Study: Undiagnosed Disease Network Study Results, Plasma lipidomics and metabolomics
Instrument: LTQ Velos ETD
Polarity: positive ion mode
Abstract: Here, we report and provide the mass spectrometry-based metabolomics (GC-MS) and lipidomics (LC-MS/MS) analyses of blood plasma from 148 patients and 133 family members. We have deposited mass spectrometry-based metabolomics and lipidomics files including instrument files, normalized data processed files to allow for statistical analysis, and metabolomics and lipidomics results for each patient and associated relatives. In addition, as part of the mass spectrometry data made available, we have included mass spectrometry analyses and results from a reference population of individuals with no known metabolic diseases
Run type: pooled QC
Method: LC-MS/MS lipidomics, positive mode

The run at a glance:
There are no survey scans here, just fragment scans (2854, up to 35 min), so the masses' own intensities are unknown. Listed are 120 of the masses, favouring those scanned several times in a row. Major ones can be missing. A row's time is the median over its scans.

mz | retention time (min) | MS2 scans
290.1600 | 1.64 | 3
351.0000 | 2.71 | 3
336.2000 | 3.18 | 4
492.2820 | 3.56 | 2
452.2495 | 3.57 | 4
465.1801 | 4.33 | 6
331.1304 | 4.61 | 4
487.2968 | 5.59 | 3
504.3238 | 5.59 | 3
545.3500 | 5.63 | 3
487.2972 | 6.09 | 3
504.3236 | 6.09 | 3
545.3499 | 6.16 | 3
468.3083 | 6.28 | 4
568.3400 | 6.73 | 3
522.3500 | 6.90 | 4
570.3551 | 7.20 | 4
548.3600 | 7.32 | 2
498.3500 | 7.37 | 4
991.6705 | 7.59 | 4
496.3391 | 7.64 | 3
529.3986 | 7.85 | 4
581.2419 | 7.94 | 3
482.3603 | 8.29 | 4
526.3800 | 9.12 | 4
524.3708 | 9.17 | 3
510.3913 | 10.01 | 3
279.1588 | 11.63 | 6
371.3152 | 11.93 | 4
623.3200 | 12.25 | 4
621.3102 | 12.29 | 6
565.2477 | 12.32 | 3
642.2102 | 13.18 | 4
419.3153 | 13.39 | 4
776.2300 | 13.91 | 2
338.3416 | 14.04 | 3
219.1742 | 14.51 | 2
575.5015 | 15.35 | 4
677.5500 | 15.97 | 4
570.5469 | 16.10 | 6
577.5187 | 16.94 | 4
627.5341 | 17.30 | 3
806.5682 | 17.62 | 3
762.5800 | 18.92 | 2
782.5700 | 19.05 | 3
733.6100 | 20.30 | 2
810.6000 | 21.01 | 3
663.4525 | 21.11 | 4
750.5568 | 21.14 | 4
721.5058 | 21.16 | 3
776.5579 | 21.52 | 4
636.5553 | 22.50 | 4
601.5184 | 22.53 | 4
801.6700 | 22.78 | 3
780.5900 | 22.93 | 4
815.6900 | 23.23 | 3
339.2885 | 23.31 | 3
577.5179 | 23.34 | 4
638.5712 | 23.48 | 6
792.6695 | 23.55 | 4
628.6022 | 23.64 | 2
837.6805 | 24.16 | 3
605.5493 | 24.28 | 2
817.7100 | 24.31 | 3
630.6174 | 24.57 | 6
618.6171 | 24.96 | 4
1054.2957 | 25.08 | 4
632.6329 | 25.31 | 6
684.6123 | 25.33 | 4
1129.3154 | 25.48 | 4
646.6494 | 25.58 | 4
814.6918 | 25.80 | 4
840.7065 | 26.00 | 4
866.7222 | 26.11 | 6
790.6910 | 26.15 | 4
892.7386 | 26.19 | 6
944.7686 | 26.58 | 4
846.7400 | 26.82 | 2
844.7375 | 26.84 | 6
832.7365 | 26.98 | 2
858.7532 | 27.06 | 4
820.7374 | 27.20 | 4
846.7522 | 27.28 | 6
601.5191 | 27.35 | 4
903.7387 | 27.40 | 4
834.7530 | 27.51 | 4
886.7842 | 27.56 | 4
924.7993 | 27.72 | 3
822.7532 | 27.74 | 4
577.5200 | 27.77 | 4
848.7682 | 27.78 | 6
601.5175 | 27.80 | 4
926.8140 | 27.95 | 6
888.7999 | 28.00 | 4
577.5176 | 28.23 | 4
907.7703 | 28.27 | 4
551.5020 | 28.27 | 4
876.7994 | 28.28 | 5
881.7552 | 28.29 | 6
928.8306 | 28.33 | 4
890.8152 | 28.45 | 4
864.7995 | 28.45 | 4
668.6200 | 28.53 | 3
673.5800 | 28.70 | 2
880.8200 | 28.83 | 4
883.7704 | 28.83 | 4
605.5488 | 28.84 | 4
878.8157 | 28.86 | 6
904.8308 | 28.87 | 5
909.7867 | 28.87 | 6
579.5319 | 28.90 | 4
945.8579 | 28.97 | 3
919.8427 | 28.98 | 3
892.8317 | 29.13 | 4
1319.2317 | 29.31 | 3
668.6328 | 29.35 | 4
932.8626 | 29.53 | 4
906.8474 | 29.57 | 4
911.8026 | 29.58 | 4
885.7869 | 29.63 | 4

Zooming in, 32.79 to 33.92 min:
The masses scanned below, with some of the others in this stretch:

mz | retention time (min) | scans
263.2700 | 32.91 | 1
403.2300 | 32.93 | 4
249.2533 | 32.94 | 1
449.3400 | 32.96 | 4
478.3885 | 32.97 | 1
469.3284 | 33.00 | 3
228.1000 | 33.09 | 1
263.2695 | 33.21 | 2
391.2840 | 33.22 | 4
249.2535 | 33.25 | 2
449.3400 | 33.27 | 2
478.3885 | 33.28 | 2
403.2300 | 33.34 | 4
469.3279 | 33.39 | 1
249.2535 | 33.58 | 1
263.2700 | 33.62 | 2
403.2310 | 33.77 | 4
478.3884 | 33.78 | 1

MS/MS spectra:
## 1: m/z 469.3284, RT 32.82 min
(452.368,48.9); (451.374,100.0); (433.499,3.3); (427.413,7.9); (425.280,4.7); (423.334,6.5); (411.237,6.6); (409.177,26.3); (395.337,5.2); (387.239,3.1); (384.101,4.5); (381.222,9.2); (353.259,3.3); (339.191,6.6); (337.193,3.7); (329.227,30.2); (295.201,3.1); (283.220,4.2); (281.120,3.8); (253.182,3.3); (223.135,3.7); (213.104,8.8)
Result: Ion formula probably C28H46NaO4+. This ion alone may not settle the call.

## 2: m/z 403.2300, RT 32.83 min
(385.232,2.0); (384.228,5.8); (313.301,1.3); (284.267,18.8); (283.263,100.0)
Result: Ranked ion formulas (unconfirmed): C24H35O3S+ 0.39.

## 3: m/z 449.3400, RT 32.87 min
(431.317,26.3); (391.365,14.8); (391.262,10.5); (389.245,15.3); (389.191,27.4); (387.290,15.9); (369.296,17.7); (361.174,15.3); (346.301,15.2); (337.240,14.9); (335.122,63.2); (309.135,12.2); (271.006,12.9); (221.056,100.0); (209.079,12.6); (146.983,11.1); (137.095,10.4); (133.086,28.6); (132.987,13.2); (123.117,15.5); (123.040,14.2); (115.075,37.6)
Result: By mass alone: 133.086 C6H13O3+, 123.117 C9H15+, 115.075 C6H11O2+. Often a marker: 133.086 (polyethylene glycol unit); isomers are possible.

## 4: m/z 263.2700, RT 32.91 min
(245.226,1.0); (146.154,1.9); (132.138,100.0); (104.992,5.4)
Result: Ion formula probably C14H35N2O2+.
Peak assignments:
132.138 C7H18NO+

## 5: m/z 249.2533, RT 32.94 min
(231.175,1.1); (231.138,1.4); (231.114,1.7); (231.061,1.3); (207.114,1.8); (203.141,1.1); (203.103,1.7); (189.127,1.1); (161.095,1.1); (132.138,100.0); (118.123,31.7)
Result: By mass alone: 132.138 C7H18NO+, 118.123 C6H16NO+.

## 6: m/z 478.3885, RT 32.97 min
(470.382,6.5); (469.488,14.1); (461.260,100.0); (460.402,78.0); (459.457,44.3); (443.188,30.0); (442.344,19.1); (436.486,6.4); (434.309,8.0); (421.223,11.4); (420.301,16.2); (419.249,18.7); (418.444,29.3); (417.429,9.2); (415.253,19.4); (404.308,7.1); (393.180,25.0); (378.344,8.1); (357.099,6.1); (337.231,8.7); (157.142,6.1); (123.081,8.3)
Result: Ion formula probably C29H52NO4+. Much of the strong signal is not assigned to this ion.

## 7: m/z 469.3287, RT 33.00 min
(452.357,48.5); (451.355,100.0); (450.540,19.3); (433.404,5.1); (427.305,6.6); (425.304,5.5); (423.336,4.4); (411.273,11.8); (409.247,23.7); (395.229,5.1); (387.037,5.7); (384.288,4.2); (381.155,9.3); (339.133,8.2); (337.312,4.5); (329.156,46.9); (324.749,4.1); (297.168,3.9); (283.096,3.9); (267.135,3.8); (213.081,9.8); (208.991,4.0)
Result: Ion formula probably C28H46NaO4+. This ion alone may not settle the call.

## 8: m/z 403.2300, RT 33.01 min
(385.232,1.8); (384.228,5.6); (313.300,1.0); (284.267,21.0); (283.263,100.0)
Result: Ranked ion formulas (unconfirmed): C24H35O3S+ 0.34.

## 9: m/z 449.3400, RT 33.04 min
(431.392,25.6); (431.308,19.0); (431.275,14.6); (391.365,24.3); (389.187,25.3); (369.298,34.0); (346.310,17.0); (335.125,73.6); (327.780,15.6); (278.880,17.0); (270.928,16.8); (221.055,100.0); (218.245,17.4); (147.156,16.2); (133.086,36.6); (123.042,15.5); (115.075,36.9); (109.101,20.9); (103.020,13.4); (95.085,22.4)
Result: By mass alone: 133.086 C6H13O3+, 115.075 C6H11O2+, 109.101 C8H13+, 95.085 C7H11+. Often a marker: 133.086 (polyethylene glycol unit); isomers are possible.

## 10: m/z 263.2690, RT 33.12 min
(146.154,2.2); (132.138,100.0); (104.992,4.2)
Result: Ion formula probably C14H35N2O2+.
Peak assignments:
132.138 C7H18NO+

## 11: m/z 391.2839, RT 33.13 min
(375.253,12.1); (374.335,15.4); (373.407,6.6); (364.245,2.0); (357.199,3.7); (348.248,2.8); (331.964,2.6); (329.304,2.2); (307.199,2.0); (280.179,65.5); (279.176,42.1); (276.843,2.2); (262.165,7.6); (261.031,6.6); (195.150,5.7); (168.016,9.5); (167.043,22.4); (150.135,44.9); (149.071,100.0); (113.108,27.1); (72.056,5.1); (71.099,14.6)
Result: Composition C24H39O4+; not identified further. A better scan would help confirm this. Much of the strong signal is not assigned to this ion.

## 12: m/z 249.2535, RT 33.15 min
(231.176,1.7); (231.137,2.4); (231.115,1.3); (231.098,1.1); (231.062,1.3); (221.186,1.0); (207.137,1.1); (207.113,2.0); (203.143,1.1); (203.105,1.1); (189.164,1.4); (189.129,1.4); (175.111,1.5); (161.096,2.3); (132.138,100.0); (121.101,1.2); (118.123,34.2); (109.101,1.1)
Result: By mass alone: 132.138 C7H18NO+, 118.123 C6H16NO+.

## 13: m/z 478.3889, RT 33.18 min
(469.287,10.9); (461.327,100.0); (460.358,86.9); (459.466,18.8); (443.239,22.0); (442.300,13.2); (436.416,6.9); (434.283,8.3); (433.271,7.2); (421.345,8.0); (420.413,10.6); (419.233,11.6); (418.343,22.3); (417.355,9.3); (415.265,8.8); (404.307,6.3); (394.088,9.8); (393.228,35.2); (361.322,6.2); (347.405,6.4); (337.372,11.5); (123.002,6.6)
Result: Ion formula probably C29H52NO4+. A better scan would help confirm this.

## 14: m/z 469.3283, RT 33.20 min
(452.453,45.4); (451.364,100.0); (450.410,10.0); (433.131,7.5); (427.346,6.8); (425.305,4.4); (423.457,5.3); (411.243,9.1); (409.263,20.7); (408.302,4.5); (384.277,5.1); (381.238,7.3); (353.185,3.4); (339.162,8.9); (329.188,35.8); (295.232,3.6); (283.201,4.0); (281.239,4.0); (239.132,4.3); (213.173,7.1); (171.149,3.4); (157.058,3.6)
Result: Ion formula probably C28H46NaO4+. This ion alone may not settle the call.

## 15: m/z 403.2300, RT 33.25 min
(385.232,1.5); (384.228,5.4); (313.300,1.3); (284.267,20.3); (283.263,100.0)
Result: Ranked ion formulas (unconfirmed): C24H35O3S+ 0.39.

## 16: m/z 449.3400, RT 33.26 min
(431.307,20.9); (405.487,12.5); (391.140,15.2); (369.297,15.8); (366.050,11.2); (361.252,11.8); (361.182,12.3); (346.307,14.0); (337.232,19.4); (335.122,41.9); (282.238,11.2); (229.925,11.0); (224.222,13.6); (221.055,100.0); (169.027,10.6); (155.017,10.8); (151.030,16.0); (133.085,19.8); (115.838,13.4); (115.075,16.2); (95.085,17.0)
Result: By mass alone: 115.075 C6H11O2+, 95.085 C7H11+.

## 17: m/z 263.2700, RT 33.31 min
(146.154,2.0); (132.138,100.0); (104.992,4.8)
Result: Ion formula probably C14H35N2O2+.
Peak assignments:
132.138 C7H18NO+

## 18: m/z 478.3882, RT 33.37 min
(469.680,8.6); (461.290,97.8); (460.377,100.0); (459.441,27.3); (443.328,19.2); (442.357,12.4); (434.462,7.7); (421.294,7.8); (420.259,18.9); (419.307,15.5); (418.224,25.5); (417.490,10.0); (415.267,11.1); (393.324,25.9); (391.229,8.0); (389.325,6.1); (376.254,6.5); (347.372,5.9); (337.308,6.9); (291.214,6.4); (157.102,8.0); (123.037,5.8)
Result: Ion formula probably C29H52NO4+.

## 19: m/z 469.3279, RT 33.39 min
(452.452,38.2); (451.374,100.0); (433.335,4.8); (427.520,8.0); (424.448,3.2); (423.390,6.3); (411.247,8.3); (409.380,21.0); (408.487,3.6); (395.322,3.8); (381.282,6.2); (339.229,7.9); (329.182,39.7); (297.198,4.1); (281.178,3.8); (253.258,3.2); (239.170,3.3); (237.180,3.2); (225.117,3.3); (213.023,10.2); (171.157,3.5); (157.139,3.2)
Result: Ion formula probably C28H46NaO4+. This ion alone may not settle the call.

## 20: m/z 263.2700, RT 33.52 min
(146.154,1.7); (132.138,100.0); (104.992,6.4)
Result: Ion formula probably C14H35N2O2+.
Peak assignments:
132.138 C7H18NO+

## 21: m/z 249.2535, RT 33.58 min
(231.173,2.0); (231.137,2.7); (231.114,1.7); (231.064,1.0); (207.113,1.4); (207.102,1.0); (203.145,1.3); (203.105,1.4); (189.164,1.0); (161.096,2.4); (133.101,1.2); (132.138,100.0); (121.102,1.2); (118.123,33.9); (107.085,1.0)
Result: By mass alone: 132.138 C7H18NO+, 118.123 C6H16NO+.

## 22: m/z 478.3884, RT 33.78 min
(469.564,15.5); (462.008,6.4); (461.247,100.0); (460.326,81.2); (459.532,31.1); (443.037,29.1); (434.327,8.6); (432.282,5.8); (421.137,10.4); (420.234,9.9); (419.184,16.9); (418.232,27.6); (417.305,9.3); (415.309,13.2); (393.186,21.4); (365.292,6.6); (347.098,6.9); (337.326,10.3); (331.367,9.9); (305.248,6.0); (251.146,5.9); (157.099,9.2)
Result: Ion formula probably C29H52NO4+. Much of the strong signal is not assigned to this ion.

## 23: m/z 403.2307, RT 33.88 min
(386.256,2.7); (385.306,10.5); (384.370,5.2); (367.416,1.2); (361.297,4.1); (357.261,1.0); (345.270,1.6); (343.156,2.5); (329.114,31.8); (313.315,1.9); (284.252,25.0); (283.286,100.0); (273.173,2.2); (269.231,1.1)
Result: Ion formula probably C20H35O8+. A better scan would help confirm this. Much of the strong signal is not assigned to this ion.

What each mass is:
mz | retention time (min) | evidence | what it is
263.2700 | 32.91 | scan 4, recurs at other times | tentatively C14H35N2O2+ (perhaps background, or a peak's tail)
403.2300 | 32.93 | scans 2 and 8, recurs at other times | no label (perhaps background, or a peak's tail)
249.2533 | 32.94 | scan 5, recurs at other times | no label (perhaps background, or a peak's tail)
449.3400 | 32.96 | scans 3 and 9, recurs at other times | no label (perhaps background, or a peak's tail)
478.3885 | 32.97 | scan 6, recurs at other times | tentatively C29H52NO4+ (the spectrum may be mixed) (perhaps background, or a peak's tail)
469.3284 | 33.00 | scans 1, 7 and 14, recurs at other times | tentatively C28H46NaO4+ (perhaps background, or a peak's tail)
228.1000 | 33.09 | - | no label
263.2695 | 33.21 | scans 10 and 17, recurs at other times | tentatively C14H35N2O2+ (perhaps background, or a peak's tail)
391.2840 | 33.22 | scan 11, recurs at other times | probably C24H39O4+ (the spectrum may be mixed) (perhaps background, or a peak's tail)
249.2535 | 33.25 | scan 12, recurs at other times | no label (perhaps background, or a peak's tail)
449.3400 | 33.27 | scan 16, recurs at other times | no label (perhaps background, or a peak's tail)
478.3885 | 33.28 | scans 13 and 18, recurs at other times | tentatively C29H52NO4+ (perhaps background, or a peak's tail)
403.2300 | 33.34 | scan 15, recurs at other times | no label (perhaps background, or a peak's tail)
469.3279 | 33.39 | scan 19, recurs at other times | tentatively C28H46NaO4+ (perhaps background, or a peak's tail)
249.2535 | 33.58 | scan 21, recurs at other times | no label (perhaps background, or a peak's tail)
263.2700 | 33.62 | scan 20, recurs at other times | tentatively C14H35N2O2+ (perhaps background, or a peak's tail)
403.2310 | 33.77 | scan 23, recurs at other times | tentatively C20H35O8+ (the spectrum may be mixed) (perhaps background, or a peak's tail)
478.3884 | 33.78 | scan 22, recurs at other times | tentatively C29H52NO4+ (the spectrum may be mixed) (perhaps background, or a peak's tail)